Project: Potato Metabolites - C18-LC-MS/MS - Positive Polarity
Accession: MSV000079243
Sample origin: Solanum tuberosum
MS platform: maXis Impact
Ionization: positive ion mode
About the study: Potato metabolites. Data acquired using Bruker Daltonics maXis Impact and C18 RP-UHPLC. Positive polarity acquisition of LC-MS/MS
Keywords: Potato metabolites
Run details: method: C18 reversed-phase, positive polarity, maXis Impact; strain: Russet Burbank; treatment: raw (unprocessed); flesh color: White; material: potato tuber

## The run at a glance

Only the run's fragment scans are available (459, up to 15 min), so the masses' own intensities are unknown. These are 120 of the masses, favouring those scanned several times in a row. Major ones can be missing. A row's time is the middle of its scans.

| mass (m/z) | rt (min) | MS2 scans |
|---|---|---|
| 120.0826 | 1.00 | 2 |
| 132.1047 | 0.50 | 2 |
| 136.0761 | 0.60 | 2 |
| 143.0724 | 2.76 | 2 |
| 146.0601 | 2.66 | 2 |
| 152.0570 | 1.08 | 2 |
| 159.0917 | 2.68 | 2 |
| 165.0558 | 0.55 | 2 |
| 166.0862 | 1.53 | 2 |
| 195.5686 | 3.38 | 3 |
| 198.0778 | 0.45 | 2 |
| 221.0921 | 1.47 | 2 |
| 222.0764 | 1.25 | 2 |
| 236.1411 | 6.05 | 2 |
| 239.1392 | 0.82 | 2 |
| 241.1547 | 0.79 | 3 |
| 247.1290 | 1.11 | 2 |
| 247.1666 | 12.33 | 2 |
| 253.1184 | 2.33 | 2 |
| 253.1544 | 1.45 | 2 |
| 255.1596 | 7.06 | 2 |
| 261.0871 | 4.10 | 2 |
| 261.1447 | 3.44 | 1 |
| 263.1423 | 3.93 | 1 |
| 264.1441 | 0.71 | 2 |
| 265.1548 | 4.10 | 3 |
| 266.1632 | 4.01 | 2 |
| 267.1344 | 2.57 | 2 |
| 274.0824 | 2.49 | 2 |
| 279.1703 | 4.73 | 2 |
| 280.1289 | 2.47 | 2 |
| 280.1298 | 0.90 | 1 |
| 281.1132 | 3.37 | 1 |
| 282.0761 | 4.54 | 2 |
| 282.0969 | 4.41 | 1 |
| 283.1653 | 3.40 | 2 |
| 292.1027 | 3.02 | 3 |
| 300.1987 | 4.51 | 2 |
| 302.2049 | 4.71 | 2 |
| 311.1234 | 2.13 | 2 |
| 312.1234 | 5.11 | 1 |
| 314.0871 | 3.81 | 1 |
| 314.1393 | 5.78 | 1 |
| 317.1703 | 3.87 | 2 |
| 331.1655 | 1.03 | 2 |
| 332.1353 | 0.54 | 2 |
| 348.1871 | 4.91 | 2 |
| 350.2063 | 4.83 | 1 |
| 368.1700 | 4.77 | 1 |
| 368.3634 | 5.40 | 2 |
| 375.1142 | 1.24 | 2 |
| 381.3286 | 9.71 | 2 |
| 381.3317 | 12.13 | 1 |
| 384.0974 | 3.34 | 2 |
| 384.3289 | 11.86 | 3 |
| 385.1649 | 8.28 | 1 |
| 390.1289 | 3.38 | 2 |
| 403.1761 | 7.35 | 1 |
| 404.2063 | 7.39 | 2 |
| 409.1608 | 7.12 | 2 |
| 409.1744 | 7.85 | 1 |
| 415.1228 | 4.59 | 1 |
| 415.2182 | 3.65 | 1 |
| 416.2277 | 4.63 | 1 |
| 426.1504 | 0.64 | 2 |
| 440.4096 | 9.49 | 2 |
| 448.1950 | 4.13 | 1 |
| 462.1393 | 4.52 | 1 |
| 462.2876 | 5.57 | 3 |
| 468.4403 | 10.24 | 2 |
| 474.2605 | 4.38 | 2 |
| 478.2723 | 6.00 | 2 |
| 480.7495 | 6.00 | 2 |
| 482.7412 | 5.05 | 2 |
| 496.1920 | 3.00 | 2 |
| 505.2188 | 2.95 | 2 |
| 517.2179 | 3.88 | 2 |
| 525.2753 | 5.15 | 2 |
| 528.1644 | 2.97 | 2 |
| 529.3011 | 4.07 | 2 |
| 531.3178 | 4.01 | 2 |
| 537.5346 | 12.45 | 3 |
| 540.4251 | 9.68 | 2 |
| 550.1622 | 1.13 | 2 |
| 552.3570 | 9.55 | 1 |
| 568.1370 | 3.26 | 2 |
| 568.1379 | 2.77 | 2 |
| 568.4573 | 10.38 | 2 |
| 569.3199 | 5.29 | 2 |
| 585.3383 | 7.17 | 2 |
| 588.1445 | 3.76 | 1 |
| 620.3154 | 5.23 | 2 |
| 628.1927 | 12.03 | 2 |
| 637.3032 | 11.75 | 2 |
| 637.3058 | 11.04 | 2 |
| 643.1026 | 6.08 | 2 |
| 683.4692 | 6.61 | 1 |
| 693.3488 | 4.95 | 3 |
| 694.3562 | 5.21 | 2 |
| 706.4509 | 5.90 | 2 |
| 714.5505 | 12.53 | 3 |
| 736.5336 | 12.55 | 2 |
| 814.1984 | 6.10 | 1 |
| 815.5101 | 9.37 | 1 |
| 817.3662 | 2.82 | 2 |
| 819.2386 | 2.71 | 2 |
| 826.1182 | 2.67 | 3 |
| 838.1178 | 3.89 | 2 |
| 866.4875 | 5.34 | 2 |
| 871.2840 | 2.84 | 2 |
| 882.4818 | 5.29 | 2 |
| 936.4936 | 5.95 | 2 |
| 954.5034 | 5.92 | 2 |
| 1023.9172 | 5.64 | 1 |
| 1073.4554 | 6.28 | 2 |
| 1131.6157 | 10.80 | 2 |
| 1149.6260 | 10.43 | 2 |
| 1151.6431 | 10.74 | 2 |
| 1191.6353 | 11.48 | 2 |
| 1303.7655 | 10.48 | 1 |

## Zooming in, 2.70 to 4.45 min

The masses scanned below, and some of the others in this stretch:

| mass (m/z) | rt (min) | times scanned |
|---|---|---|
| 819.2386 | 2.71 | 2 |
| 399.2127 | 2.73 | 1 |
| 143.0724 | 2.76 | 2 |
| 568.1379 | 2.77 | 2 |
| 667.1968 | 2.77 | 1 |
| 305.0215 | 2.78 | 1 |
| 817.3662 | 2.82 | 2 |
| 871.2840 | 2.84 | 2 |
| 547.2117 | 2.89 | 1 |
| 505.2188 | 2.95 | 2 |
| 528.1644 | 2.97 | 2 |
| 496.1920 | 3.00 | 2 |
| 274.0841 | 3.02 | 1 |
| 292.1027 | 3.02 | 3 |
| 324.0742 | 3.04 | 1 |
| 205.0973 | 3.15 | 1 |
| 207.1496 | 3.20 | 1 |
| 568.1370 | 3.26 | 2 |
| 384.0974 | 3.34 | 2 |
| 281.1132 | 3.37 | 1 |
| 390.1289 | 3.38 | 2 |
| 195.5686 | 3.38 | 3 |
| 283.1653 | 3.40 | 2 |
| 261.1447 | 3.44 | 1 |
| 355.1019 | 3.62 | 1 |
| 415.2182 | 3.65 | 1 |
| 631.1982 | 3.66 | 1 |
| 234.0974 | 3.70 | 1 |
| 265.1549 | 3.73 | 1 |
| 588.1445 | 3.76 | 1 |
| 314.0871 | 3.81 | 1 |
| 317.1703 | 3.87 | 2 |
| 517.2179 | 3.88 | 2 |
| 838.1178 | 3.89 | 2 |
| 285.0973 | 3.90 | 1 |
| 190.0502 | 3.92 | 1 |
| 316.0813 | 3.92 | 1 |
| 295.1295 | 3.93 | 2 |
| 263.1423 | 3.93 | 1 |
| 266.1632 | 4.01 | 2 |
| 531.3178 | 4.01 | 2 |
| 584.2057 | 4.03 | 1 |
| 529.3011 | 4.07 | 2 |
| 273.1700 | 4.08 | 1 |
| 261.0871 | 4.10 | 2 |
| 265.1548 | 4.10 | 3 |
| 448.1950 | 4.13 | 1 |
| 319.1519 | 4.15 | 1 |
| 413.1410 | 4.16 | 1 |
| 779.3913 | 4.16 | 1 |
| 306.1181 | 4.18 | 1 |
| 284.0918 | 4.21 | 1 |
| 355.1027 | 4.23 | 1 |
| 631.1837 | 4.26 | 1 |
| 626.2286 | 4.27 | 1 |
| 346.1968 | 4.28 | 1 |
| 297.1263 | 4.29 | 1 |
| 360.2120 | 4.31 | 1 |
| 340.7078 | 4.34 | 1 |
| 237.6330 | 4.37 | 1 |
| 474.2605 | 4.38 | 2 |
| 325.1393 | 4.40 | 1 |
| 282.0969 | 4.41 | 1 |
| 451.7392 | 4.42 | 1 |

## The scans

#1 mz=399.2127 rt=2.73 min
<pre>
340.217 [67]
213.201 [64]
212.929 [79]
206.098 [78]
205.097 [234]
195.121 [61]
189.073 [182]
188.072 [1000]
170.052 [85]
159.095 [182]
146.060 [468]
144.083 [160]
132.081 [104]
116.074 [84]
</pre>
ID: Low-mass fragments fit 132.081 C9H10N+.

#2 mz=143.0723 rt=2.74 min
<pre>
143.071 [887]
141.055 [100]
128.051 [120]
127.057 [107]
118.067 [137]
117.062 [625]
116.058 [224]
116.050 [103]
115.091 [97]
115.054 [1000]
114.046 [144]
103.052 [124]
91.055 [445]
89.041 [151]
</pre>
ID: Neutral losses: 3 H2O to 89.041. Low-mass fragments fit 141.055 C7H9O3+, 116.050 C8H6N+, 115.054 C9H7+, 91.055 C7H7+.

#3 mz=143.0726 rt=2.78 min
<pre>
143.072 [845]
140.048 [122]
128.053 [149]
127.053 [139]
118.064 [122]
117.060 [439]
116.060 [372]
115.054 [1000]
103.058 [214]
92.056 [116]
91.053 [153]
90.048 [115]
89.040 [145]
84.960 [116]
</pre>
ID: Neutral losses: 3 H2O to 89.040. Low-mass fragments fit 115.054 C9H7+.

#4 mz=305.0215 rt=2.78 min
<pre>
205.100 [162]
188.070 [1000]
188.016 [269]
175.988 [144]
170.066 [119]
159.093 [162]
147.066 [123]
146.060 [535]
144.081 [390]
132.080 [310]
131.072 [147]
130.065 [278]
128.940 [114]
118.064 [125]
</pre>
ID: Low-mass fragments fit 130.065 C9H8N+.

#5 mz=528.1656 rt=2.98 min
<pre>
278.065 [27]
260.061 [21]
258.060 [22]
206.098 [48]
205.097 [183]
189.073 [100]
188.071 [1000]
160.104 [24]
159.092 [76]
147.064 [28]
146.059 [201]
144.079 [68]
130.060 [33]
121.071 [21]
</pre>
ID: Ranked ion formulas (unconfirmed): C22H30N3O10S+, score 0.09.

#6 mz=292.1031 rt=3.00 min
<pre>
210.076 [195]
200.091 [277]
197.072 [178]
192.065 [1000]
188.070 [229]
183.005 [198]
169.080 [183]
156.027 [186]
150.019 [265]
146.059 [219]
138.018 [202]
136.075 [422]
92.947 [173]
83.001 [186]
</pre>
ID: Ion C11H18NO8+, likely [M+H]+ of C11H17NO8; structure open. Class: Carboxylic acids and derivatives. This scan alone may not settle the call.
Ranked candidates for C11H17NO8 [M+H]+:
CC(C)C(NC(=O)CC(O)(CC(=O)O)C(=O)O)C(=O)O (in silico) 0.09
CC(C)C(NC(=O)C(O)(CC(=O)O)CC(=O)O)C(=O)O (in silico) 0.07
none of these 0.84
Annotated peaks:
210.076 = C10H12NO4+
200.091 = C9H14NO4+ (C2H4O4 lost)
192.065 = C10H10NO3+
150.019 = C7H4NO3+
146.059 = C9H8NO+
138.018 = C6H4NO3+
136.075 = C8H10NO+
83.001 = C3HNO2+•

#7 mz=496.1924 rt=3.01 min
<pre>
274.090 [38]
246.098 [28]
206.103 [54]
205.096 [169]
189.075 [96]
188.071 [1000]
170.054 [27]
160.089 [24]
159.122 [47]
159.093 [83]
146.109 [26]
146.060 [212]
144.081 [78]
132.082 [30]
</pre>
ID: Ion C22H30N3O10+, likely [M+H]+ of C22H29N3O10; structure open. Class: Carboxylic acids and derivatives.
Annotated peaks:
206.103 = C8H16NO5+
205.096 = C11H13N2O2+
188.071 = C11H10NO2+
146.060 = C9H8NO+
144.081 = C10H10N+

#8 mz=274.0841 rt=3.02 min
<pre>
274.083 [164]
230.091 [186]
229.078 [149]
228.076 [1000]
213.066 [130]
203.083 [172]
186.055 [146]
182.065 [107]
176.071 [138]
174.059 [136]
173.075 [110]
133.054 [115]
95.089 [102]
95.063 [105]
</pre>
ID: Best ion formula, uncertain: C13H12N3O4+. This scan alone may not settle the call.
Annotated peaks:
274.083 = C13H12N3O4+ (precursor)
230.091 = C12H12N3O2+ (CO2 lost)
228.076 = C12H10N3O2+ (CH2O2 lost)
213.066 = C12H9N2O2+ (CH3NO2 lost)
186.055 = C11H8NO2+ (C2H4N2O2 lost)
176.071 = C10H10NO2+ (C3H2N2O2 lost)

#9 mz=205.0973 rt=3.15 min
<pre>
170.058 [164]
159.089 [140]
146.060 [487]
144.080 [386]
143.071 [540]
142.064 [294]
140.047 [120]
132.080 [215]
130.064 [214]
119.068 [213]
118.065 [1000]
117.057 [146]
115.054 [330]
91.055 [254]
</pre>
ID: Ion C11H13N2O2+, likely [M+H]+ of C11H12N2O2; structure open. This scan alone may not settle the call.
Annotated peaks:
146.060 = C9H8NO+ (C2H5NO lost)
144.080 = C10H10N+ (CH3NO2 lost)
118.065 = C8H8N+ (C3H5NO2 lost)
117.057 = C8H7N+•
115.054 = C9H7+ (C2H6N2O2 lost)
91.055 = C7H7+

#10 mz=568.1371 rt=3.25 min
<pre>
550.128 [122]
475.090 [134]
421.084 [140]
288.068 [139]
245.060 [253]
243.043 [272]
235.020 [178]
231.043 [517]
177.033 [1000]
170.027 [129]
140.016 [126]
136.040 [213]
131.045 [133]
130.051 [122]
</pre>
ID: Ranked ion formulas (unconfirmed): C24H24F2N3O11+, score 0.12; C21H25F3N3O12+, score 0.10. Neutral losses: H2O to 550.128.

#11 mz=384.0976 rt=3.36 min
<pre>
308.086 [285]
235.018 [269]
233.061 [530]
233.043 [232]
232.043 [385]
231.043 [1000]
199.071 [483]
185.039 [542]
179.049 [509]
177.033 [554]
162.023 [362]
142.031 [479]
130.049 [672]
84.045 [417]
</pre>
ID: No confident match or formula.

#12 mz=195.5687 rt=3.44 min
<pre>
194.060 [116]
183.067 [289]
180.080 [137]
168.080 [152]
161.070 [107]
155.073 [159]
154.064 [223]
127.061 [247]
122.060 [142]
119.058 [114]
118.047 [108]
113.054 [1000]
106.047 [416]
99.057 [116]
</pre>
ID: Unknown.

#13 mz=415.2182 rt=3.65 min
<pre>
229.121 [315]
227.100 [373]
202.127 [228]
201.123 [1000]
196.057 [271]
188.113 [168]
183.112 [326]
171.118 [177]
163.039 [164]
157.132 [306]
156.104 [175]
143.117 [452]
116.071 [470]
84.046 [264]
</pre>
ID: Best ion formula, uncertain: C18H31N4O7+.
Annotated peaks:
229.121 = C15H17O2+
201.123 = C9H17N2O3+
183.112 = C9H15N2O2+
163.039 = C9H7O3+
143.117 = C7H15N2O+
116.071 = C5H10NO2+

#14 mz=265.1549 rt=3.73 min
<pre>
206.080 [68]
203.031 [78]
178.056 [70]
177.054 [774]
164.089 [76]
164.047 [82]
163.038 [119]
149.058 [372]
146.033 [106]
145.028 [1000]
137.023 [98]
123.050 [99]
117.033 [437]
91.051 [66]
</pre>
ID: [M+H]+ of C14H20N2O3, probably Feruloylputrescine, COc1cc(C=CC(=O)NCCCCN)ccc1O.
Ranked candidates for C14H20N2O3 [M+H]+:
Feruloylputrescine, COc1cc(C=CC(=O)NCCCCN)ccc1O 0.89
none of these 0.11
Annotated peaks:
206.080 = C11H12NO3+ (*CNC(=O)C=Cc1ccc(O)c(OC)c1)
177.054 = C10H9O3+ feruloyl acylium
145.028 = C9H5O2+
137.023 = C7H5O3+
117.033 = C8H5O+
91.051 = C2H7N2O2+

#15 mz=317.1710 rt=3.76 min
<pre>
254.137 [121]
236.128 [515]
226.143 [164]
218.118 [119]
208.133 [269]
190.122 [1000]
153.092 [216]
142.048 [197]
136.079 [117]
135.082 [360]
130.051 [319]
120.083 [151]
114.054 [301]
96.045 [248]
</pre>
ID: Best ion formula, uncertain: C14H25N2O6+.
Annotated peaks:
254.137 = C13H20NO4+ (CH5NO2 lost)
236.128 = C13H18NO3+
226.143 = C12H20NO3+ (C2H5NO3 lost)
218.118 = C13H16NO2+
208.133 = C12H18NO2+
190.122 = C12H16NO+
130.051 = C5H8NO3+
114.054 = C5H8NO2+
96.045 = C5H6NO+

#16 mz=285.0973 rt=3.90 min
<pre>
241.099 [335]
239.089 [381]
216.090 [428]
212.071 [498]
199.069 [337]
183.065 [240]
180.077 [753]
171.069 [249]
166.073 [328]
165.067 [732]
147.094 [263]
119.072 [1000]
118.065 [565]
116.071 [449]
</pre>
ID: Low-mass fragments fit 118.065 C8H8N+, 116.071 C5H10NO2+.

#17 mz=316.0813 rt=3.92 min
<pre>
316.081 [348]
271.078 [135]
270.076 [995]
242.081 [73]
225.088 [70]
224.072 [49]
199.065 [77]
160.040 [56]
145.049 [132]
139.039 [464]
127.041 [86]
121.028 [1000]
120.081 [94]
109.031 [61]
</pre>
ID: Ion C16H14NO6+, likely [M+H]+ of C16H13NO6; structure open.
Annotated peaks:
316.081 = C16H14NO6+ (precursor)
270.076 = C15H12NO4+ (CH2O2 lost)
242.081 = C14H12NO3+ (C2H2O3 lost)
160.040 = C9H6NO2+
145.049 = C6H9O4+
139.039 = C7H7O3+
121.028 = C7H5O2+
120.081 = C8H10N+

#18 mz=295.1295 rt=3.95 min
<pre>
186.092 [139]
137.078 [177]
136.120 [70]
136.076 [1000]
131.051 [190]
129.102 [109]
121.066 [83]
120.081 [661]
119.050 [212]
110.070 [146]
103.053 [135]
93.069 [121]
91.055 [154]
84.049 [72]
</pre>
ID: Ion C14H19N2O5+, likely [M+H]+ of C14H18N2O5; structure open. Class: Carboxylic acids and derivatives.
Annotated peaks:
186.092 = C12H12NO+
136.076 = C8H10NO+
129.102 = C6H13N2O+
120.081 = C8H10N+
119.050 = C8H7O+
103.053 = C8H7+
93.069 = C7H9+
91.055 = C7H7+

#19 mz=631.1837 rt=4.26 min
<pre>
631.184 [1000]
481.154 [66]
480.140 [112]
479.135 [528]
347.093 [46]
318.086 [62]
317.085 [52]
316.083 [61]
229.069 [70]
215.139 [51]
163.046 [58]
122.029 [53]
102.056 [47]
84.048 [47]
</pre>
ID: Best ion formula, uncertain: C25H36NaO17+.
Annotated peaks:
631.184 = C25H36NaO17+ (precursor)
479.135 = C17H28NaO14+

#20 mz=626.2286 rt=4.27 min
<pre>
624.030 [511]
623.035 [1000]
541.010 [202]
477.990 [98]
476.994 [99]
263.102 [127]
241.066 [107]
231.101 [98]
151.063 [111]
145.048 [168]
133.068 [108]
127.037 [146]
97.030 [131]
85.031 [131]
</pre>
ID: Best ion formula, uncertain: C25H40NO17+. Some main peaks are unassigned, so the spectrum may be mixed.

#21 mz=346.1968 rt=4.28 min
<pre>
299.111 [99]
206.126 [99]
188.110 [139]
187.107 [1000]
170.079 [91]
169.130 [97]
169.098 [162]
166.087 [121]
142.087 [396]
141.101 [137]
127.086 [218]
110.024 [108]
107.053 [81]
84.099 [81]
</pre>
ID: Ion C15H28N3O6+, likely [M+H]+ of C15H27N3O6; structure open. This scan alone may not settle the call.
Annotated peaks:
187.107 = C8H15N2O3+
169.098 = C8H13N2O2+
166.087 = C9H12NO2+
142.087 = C7H12NO2+
127.086 = C6H11N2O+
110.024 = C5H4NO2+

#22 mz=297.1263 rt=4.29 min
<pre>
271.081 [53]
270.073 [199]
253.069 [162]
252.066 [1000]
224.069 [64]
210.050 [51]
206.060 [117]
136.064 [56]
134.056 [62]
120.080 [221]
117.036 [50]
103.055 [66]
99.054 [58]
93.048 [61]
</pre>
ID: Best ion formula, uncertain: C14H21N2O3S+. This scan alone may not settle the call. Some main peaks are unassigned, so the spectrum may be mixed.

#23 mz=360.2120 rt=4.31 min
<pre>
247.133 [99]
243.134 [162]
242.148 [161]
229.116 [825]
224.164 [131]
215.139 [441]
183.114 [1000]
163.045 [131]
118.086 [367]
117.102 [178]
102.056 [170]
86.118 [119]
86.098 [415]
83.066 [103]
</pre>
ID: Best ion formula, uncertain: C16H30N3O6+. This scan alone may not settle the call.

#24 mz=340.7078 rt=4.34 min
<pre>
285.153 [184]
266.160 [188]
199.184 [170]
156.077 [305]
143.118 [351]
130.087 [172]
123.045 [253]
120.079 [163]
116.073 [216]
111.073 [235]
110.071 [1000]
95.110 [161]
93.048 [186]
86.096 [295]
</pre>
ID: Low-mass fragments fit 130.087 C6H12NO2+, 123.045 C7H7O2+, 110.071 C5H8N3+, 86.096 C5H12N+.

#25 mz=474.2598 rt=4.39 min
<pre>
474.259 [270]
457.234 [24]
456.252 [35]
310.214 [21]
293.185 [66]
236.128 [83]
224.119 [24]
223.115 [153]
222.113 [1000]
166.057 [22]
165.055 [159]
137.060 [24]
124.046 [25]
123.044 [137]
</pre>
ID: [M+H]+ of C25H35N3O6, probably Di-dihydrocaffeoyl spermidine, O=C(CCc1ccc(O)c(O)c1)NCCCCNCCCNC(=O)CCc1ccc(O)c(O)c1. Class: Phenols.
Ranked candidates for C25H35N3O6 [M+H]+:
Di-dihydrocaffeoyl spermidine, O=C(CCc1ccc(O)c(O)c1)NCCCCNCCCNC(=O)CCc1ccc(O)c(O)c1 0.80
NCCCCN(CCCNC(=O)CCc1ccc(O)c(O)c1)C(=O)CCc1ccc(O)c(O)c1 0.06
NCCCNCCCCN(C(=O)CCc1ccc(O)c(O)c1)C(=O)CCc1ccc(O)c(O)c1 0.03
NCCCN(CCCCNC(=O)CCc1ccc(O)c(O)c1)C(=O)CCc1ccc(O)c(O)c1 0.03
none of these 0.08
Annotated peaks:
474.259 = C25H36N3O6+ (precursor)
293.185 = C16H25N2O3+
236.128 = C13H18NO3+ (*CCCCNC(=O)CCc1ccc(O)c(O)c1)
222.113 = C12H16NO3+ (*CCCNC(=O)CCc1ccc(O)c(O)c1)
165.055 = C9H9O3+ (*C(=O)CCc1ccc(O)c(O)c1)
123.044 = C7H7O2+ (*Cc1ccc(O)c(O)c1)

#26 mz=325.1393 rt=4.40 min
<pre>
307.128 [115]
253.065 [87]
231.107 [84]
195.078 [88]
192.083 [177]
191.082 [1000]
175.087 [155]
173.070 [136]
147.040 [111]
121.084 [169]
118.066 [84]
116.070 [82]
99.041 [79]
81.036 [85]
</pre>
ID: Ion C15H21N2O6+, likely [M+H]+ of C15H20N2O6; structure open.
Ranked candidates for C15H20N2O6 [M+H]+:
Quinoxalinedione + 2Methyl +, Cc1cc2[nH]c(=O)c(=O)n(CC(O)C(O)C(O)CO)c2cc1C 0.45
Cc1cc2[nH]c(=O)c(=O)n(C(O)C(O)C(O)CCO)c2cc1C (in silico) 0.10
none of these 0.45
Annotated peaks:
307.128 = C15H19N2O5+ (H2O lost)
191.082 = C10H11N2O2+
175.087 = C10H11N2O+
173.070 = C10H9N2O+
147.040 = C4H7N2O4+
118.066 = C8H8N+
116.070 = C5H10NO2+

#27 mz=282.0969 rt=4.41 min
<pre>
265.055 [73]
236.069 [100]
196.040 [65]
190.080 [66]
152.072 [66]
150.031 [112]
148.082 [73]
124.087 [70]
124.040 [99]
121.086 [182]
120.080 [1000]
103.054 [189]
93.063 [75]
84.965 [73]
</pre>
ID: Ranked ion formulas (unconfirmed): C13H16NO6+, score 0.87. Top candidate: [M+H]+ of C13H15NO6. If C13H16NO6+: peaks explained: 124.040 C6H6NO2+, 120.080 C8H10N+, 103.054 C8H7+.

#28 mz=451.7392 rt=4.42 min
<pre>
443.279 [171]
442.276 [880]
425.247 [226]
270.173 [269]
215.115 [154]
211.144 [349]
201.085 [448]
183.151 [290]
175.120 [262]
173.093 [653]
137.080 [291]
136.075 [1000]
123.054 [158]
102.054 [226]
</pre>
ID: Low-mass fragments fit 102.054 C4H8NO2+.

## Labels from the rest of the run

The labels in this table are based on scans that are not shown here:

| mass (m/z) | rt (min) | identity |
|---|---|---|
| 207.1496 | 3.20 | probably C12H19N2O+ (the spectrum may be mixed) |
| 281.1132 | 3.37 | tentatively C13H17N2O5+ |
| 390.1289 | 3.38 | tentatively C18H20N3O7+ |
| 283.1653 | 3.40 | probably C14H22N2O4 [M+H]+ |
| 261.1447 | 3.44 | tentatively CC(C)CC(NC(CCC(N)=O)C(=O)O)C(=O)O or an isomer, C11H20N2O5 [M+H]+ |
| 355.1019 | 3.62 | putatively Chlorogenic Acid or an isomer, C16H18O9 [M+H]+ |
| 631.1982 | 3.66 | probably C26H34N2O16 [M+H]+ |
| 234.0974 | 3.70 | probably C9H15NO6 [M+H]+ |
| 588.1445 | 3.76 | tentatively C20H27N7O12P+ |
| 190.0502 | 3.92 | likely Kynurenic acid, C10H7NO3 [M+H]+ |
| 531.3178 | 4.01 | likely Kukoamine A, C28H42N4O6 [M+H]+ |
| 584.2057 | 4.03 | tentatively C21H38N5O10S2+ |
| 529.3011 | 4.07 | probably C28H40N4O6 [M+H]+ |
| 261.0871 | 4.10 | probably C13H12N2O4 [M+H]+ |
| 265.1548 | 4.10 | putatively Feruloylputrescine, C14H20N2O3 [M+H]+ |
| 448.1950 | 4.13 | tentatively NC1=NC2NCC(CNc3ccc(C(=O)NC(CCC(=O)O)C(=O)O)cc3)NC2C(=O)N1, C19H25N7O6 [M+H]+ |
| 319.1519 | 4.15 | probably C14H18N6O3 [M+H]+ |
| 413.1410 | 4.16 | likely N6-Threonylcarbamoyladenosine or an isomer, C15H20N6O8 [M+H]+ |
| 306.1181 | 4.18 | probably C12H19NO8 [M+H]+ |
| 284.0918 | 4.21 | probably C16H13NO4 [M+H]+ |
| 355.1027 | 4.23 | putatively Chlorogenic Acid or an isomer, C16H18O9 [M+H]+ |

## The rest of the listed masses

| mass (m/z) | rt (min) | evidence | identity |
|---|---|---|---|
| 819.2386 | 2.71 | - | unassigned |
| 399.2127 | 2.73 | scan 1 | unassigned |
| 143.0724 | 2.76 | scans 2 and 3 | unassigned |
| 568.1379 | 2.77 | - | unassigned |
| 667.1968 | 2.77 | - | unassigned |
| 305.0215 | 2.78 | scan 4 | unassigned |
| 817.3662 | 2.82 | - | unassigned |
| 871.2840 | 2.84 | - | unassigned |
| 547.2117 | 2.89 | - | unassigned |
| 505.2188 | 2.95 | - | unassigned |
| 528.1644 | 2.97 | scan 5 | unassigned |
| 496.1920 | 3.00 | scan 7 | probably C22H29N3O10 [M+H]+ |
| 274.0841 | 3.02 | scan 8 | tentatively C13H12N3O4+ |
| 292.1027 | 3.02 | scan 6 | probably C11H17NO8 [M+H]+ |
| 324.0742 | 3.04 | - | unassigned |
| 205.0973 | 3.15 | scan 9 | probably C11H12N2O2 [M+H]+ |
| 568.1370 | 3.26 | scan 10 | unassigned |
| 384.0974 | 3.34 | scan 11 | unassigned |
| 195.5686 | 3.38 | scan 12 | unassigned |
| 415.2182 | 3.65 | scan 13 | tentatively C18H31N4O7+ |
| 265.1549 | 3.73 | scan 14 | likely Feruloylputrescine, C14H20N2O3 [M+H]+ |
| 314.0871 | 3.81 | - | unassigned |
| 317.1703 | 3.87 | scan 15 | tentatively C14H25N2O6+ |
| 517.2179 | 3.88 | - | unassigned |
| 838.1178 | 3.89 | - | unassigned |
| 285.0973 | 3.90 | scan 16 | unassigned |
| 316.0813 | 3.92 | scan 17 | probably C16H13NO6 [M+H]+ |
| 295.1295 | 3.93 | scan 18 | probably C14H18N2O5 [M+H]+ |
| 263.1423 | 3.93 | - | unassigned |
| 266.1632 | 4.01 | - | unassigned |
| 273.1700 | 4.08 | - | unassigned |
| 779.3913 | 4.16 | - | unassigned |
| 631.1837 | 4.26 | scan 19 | tentatively C25H36NaO17+ |
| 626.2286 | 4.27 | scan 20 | tentatively C25H40NO17+ (the spectrum may be mixed) |
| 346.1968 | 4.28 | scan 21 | probably C15H27N3O6 [M+H]+ |
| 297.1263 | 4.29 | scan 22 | tentatively C14H21N2O3S+ (the spectrum may be mixed) |
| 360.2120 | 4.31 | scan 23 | tentatively C16H30N3O6+ |
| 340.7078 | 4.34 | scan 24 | unassigned |
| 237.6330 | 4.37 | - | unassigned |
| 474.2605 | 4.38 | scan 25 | likely Di-dihydrocaffeoyl spermidine, C25H35N3O6 [M+H]+ |
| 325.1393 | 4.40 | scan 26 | probably C15H20N2O6 [M+H]+ |
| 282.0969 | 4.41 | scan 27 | unassigned |
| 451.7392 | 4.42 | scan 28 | unassigned |